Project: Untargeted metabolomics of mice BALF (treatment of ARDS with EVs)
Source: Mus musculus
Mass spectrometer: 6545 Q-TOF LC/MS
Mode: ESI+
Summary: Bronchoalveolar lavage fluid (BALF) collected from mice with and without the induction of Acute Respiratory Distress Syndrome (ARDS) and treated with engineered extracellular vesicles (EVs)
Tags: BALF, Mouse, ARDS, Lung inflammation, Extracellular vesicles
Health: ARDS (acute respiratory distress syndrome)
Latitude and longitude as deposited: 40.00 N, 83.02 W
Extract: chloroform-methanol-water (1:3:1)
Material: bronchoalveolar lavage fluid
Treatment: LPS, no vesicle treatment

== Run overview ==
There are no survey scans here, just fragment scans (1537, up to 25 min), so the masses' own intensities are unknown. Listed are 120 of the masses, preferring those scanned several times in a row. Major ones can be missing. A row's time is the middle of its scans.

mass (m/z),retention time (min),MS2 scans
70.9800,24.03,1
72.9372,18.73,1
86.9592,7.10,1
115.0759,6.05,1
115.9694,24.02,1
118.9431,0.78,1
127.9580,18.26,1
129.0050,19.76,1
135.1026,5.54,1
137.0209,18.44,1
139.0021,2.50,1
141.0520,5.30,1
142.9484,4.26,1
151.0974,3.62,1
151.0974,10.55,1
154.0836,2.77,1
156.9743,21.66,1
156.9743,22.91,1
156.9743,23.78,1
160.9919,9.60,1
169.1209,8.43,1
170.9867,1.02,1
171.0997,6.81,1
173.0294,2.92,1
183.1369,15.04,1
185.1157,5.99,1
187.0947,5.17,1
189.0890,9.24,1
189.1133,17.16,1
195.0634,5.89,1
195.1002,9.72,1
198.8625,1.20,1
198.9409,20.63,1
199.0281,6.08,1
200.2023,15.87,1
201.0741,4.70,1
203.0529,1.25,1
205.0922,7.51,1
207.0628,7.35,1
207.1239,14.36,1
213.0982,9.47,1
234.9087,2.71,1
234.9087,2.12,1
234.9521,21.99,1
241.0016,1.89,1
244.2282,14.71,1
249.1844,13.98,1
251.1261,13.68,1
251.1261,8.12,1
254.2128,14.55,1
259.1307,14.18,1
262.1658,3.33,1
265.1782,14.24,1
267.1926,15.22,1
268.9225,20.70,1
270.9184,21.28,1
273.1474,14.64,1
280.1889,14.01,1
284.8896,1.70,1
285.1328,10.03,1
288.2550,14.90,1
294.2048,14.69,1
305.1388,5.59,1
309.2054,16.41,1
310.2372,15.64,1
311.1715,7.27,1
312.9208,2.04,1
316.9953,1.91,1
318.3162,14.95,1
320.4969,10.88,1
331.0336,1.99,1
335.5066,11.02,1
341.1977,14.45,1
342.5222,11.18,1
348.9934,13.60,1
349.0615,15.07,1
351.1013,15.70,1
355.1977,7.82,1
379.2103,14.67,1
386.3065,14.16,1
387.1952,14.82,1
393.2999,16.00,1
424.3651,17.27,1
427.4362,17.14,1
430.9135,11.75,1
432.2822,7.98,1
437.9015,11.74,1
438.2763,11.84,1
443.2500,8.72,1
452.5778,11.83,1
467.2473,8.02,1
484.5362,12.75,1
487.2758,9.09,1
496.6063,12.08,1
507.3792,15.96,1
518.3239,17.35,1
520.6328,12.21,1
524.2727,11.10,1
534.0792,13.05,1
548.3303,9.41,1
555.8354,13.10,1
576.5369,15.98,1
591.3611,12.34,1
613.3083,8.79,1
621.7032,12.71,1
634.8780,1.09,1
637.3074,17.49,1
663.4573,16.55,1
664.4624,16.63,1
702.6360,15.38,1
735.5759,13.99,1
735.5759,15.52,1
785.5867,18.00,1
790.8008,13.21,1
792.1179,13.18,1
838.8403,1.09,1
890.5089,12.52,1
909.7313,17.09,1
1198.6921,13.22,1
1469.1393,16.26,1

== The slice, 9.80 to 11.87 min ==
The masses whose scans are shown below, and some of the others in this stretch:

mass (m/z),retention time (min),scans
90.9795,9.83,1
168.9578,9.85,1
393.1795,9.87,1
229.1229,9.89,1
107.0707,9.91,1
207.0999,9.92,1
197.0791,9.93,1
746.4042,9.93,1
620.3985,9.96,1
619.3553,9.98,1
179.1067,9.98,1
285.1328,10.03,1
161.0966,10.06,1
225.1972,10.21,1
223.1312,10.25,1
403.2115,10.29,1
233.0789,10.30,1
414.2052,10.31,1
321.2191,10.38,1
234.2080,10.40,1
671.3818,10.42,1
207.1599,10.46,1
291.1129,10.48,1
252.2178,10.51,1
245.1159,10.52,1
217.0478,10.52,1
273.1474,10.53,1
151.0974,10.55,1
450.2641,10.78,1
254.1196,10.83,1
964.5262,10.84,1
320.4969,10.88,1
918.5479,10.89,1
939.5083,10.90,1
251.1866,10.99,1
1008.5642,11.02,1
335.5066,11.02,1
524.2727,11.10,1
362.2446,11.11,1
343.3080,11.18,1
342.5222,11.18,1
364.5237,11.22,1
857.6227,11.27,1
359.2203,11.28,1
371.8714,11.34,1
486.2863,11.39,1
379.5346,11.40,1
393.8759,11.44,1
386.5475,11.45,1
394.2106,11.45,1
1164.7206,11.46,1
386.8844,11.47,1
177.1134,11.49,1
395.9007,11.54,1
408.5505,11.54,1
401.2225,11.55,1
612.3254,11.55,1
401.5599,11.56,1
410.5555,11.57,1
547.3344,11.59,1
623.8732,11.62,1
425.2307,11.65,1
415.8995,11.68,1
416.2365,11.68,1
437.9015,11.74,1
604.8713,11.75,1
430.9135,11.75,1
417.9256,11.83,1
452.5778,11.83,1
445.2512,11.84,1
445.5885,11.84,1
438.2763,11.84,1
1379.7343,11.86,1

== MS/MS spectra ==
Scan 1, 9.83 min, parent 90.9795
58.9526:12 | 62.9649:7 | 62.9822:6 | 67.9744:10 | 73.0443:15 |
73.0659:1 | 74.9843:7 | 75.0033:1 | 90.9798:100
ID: Likely inorganic or metal-containing ion. Estimated probability 0.80.

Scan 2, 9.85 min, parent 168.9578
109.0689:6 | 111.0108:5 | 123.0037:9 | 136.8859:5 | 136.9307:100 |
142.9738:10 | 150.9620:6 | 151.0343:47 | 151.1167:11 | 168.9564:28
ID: Likely inorganic or metal-containing ion. This scan alone may not settle the call. Estimated probability 0.78.

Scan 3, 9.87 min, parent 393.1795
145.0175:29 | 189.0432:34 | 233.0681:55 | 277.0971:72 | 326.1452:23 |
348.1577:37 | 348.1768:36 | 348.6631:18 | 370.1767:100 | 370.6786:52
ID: Precursor loses CH3NO to 348.1577.

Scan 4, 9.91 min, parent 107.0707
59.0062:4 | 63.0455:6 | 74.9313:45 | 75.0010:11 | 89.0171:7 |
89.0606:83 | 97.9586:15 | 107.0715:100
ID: Precursor loses H2O to 89.0606. Likely Diethylene glycol, OCCOCCO (C4H10O3, [M+H]+). Estimated probability 0.73.
Structure candidates for C4H10O3 [M+H]+, most likely first: 0.73 Diethylene glycol, OCCOCCO | 0.04 1,2,4-Butanetriol, OCCC(O)CO | 0.23 other

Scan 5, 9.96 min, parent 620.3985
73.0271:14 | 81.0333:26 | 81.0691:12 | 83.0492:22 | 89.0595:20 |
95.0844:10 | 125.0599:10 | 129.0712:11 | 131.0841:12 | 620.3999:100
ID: No annotation.

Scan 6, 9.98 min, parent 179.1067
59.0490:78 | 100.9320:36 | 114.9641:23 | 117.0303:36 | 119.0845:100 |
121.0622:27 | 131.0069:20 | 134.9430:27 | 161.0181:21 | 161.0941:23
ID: Precursor loses C2H4O2 to 119.0845. Likely formula C11H14O2 ([M+H]+, ion C11H15O2+). Much of the strong signal is not assigned to this ion.

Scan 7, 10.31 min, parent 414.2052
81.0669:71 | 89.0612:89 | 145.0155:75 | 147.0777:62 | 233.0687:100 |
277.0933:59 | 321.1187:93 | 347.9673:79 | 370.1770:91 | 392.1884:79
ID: Unknown.

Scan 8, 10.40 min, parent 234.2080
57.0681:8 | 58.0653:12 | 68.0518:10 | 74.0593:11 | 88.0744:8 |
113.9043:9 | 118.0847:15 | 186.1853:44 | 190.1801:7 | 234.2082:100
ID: Likely formula C12H27NO3 ([M+H]+, ion C12H28NO3+). This scan alone may not settle the call. Estimated probability 0.76.

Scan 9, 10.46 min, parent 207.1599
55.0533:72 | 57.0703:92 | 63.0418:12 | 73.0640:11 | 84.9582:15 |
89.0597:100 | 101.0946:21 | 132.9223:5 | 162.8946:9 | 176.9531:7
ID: Assigned product ions: 89.0597 C4H9O2+, 57.0703 C4H9+, 55.0533 C4H7+. Likely Triethylene glycol monobutyl ether, CCCCOCCOCCOCCO (C10H22O4, [M+H]+). Estimated probability 0.88. Class: Organooxygen compounds.
Structure candidates for C10H22O4 [M+H]+, most likely first: 0.88 Triethylene glycol monobutyl ether, CCCCOCCOCCOCCO | 0.12 other

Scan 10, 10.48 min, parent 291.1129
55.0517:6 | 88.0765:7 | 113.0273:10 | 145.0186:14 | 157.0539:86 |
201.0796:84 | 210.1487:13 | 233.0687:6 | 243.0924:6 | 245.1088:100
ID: Tentative formulas, best first: C10H19N4O4S+, score 0.46.

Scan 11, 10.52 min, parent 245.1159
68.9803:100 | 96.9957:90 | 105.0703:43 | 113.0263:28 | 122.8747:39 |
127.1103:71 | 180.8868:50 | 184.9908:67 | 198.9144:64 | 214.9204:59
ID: Appears at about the same time as scan 9, and the two masses fit one molecule, C10H22O4, as [M+H]+ there and [M+K]+ here. That would make the ion C10H22KO4+.

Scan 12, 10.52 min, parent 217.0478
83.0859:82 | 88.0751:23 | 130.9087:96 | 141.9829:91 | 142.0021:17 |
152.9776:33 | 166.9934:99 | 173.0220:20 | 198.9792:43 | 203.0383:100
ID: No confident match or formula.

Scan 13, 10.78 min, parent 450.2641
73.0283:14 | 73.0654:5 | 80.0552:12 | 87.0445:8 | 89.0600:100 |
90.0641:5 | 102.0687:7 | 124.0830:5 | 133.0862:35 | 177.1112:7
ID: No annotation.

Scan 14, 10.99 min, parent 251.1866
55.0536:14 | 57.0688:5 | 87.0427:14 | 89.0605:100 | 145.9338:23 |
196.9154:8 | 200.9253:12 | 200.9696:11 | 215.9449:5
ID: Fragments: 89.0605 C4H9O2+, 57.0688 C4H9+, 55.0536 C4H7+. Likely formula C12H26O5 ([M+H]+, ion C12H27O5+). Estimated probability 0.76.

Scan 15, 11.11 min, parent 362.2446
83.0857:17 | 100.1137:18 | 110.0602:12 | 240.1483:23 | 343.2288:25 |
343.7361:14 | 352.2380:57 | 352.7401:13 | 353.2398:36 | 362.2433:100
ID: Not annotated.

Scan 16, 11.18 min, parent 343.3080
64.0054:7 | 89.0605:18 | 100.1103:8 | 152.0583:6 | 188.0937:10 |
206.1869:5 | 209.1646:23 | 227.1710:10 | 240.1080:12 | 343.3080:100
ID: The ion is C18H39N4O2+. This scan alone may not settle the call.

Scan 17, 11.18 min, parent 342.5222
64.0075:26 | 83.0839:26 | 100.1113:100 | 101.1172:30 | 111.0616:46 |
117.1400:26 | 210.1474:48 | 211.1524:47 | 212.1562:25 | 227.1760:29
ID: Not annotated.

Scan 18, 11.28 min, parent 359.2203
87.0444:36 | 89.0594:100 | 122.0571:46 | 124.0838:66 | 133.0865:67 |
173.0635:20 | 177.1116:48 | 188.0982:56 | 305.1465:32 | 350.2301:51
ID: No confident match or formula.

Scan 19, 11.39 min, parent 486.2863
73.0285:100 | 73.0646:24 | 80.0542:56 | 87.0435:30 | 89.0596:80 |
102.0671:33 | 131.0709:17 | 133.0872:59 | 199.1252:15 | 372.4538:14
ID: No confident match or formula.

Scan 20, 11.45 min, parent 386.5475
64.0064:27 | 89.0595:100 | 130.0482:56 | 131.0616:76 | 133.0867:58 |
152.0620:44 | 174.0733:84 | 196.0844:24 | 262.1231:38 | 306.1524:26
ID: No confident match or formula.

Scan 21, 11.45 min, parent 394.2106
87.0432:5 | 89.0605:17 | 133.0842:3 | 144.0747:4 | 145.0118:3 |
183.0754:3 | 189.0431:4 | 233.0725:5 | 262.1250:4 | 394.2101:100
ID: No confident match or formula.

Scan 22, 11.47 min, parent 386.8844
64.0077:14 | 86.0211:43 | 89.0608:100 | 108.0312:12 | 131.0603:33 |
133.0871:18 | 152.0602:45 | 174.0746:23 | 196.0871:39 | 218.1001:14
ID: No confident match or formula.

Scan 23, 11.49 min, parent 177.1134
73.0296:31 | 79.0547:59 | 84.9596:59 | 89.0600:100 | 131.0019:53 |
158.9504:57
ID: Assigned ions: 89.0600 C4H9O2+, 79.0547 C6H7+, 73.0296 C3H5O2+. Ion formula probably C8H17O4+. Estimated probability 0.88.

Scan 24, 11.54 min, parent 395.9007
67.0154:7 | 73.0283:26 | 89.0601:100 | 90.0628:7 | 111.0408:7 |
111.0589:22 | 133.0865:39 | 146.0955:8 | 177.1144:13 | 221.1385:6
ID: Unknown.

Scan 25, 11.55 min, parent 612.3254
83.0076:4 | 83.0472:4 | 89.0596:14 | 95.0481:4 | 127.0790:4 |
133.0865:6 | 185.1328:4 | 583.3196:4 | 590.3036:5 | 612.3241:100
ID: Not annotated.

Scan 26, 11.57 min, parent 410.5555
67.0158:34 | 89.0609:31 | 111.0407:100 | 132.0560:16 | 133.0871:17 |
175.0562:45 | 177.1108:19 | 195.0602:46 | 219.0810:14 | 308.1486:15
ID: No annotation.

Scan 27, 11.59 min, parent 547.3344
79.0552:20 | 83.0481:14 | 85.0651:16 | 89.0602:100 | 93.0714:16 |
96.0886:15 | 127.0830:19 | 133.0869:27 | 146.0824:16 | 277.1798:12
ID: Assigned product ions: 133.0869 C6H13O3+, 89.0602 C4H9O2+. Likely dodecaethylene glycol, OCCOCCOCCOCCOCCOCCOCCOCCOCCOCCOCCOCCO (C24H50O13, [M+H]+). Estimated probability 0.79.
Structure candidates for C24H50O13 [M+H]+, most likely first: 0.79 dodecaethylene glycol, OCCOCCOCCOCCOCCOCCOCCOCCOCCOCCOCCOCCO | 0.21 other

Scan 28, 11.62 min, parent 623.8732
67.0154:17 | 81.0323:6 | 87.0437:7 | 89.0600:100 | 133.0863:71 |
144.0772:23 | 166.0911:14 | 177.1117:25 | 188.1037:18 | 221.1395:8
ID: Unassigned.

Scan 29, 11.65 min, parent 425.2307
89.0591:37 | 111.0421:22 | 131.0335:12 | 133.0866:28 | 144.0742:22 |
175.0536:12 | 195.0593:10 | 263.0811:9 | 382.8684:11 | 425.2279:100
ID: Not annotated.

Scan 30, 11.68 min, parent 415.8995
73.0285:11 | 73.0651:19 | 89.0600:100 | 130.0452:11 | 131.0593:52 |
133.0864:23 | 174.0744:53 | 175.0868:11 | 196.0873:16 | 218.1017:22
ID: No confident match or formula.

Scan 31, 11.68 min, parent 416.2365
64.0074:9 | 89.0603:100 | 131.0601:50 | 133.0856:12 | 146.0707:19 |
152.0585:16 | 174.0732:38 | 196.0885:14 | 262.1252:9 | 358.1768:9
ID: Unassigned.

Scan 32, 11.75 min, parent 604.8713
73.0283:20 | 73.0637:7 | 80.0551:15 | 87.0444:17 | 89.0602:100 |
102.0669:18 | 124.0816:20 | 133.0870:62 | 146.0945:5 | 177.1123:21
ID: Unknown.

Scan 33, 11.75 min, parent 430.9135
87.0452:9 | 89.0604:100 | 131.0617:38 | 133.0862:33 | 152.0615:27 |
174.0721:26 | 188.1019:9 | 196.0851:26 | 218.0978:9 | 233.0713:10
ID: No confident match or formula.

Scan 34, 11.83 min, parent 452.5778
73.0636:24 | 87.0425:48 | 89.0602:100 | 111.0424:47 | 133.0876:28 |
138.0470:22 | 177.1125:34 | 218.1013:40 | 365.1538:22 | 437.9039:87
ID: No confident match or formula.

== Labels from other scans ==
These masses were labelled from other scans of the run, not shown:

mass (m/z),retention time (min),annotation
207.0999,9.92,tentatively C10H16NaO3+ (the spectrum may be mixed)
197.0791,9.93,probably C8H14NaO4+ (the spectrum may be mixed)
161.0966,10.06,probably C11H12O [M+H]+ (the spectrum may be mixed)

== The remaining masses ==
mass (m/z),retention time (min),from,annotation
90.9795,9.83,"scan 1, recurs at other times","probably an inorganic or metal-containing ion (perhaps background, or a peak's tail)"
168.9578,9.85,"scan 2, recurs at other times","probably an inorganic or metal-containing ion (perhaps background, or a peak's tail)"
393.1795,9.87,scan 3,no label
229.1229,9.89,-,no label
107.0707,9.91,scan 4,"likely Diethylene glycol, C4H10O3 [M+H]+, usually a lab contaminant"
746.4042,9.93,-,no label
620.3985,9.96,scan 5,no label
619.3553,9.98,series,"probably a PEG-type polymer or detergent, in a series with steps of C2H4O"
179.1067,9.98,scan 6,probably C11H14O2 [M+H]+ (the spectrum may be mixed)
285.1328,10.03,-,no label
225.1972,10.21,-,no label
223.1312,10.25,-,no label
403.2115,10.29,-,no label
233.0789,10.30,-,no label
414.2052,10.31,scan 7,no label
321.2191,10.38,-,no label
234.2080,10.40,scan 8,probably C12H27NO3 [M+H]+
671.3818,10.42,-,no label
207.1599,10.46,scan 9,"likely Triethylene glycol monobutyl ether, C10H22O4 [M+H]+, usually a lab contaminant"
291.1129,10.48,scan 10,no label
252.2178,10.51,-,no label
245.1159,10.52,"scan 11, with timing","probably [M+K]+ of the molecule that gives 207.1599 (likely Triethylene glycol monobutyl ether), usually a lab contaminant"
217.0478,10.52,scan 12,no label
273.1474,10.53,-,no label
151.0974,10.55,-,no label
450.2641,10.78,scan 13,no label
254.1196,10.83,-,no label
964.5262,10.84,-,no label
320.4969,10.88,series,"probably a PEG-type polymer or detergent, in a series with steps of C2H4O"
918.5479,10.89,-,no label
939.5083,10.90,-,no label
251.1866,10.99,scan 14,probably C12H26O5 [M+H]+
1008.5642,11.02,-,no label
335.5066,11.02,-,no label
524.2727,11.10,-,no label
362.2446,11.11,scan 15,no label
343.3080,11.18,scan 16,probably C18H39N4O2+
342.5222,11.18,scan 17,no label
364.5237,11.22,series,"probably a PEG-type polymer or detergent, in a series with steps of C2H4O"
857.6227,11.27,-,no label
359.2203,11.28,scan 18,no label
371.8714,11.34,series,"probably a PEG-type polymer or detergent, in a series with steps of C2H4O"
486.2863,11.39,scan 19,no label
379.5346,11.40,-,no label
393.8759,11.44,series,"probably a PEG-type polymer or detergent, in a series with steps of C2H4O"
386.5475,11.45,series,"probably a PEG-type polymer or detergent, in a series with steps of C2H4O"
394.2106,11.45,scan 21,no label
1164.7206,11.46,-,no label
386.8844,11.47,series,"probably a PEG-type polymer or detergent, in a series with steps of C2H4O"
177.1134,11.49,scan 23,tentatively C8H17O4+
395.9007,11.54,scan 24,no label
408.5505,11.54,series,"probably a PEG-type polymer or detergent, in a series with steps of C2H4O"
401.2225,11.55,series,"probably a PEG-type polymer or detergent, in a series with steps of C2H4O"
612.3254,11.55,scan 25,no label
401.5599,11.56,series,"probably a PEG-type polymer or detergent, in a series with steps of C2H4O"
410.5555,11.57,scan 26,no label
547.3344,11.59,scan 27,"likely dodecaethylene glycol, C24H50O13 [M+H]+, usually a lab contaminant"
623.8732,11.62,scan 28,no label
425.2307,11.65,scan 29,no label
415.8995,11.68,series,"probably a PEG-type polymer or detergent, in a series with steps of C2H4O"
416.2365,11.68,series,"probably a PEG-type polymer or detergent, in a series with steps of C2H4O"
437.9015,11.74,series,"probably a PEG-type polymer or detergent, in a series with steps of C2H4O"
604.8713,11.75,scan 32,no label
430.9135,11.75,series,"probably a PEG-type polymer or detergent, in a series with steps of C2H4O"
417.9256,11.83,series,"probably a PEG-type polymer or detergent, in a series with steps of C2H4O"
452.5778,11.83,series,"probably a PEG-type polymer or detergent, in a series with steps of C2H4O"
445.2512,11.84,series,"probably a PEG-type polymer or detergent, in a series with steps of C2H4O"
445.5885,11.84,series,"probably a PEG-type polymer or detergent, in a series with steps of C2H4O"
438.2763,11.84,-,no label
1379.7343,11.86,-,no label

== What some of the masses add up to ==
- At 10.46 min, 2 masses probably come from one molecule, likely Triethylene glycol monobutyl ether (C10H22O4), usually a lab contaminant: 207.1599 [M+H]+ and 245.1159 [M+K]+.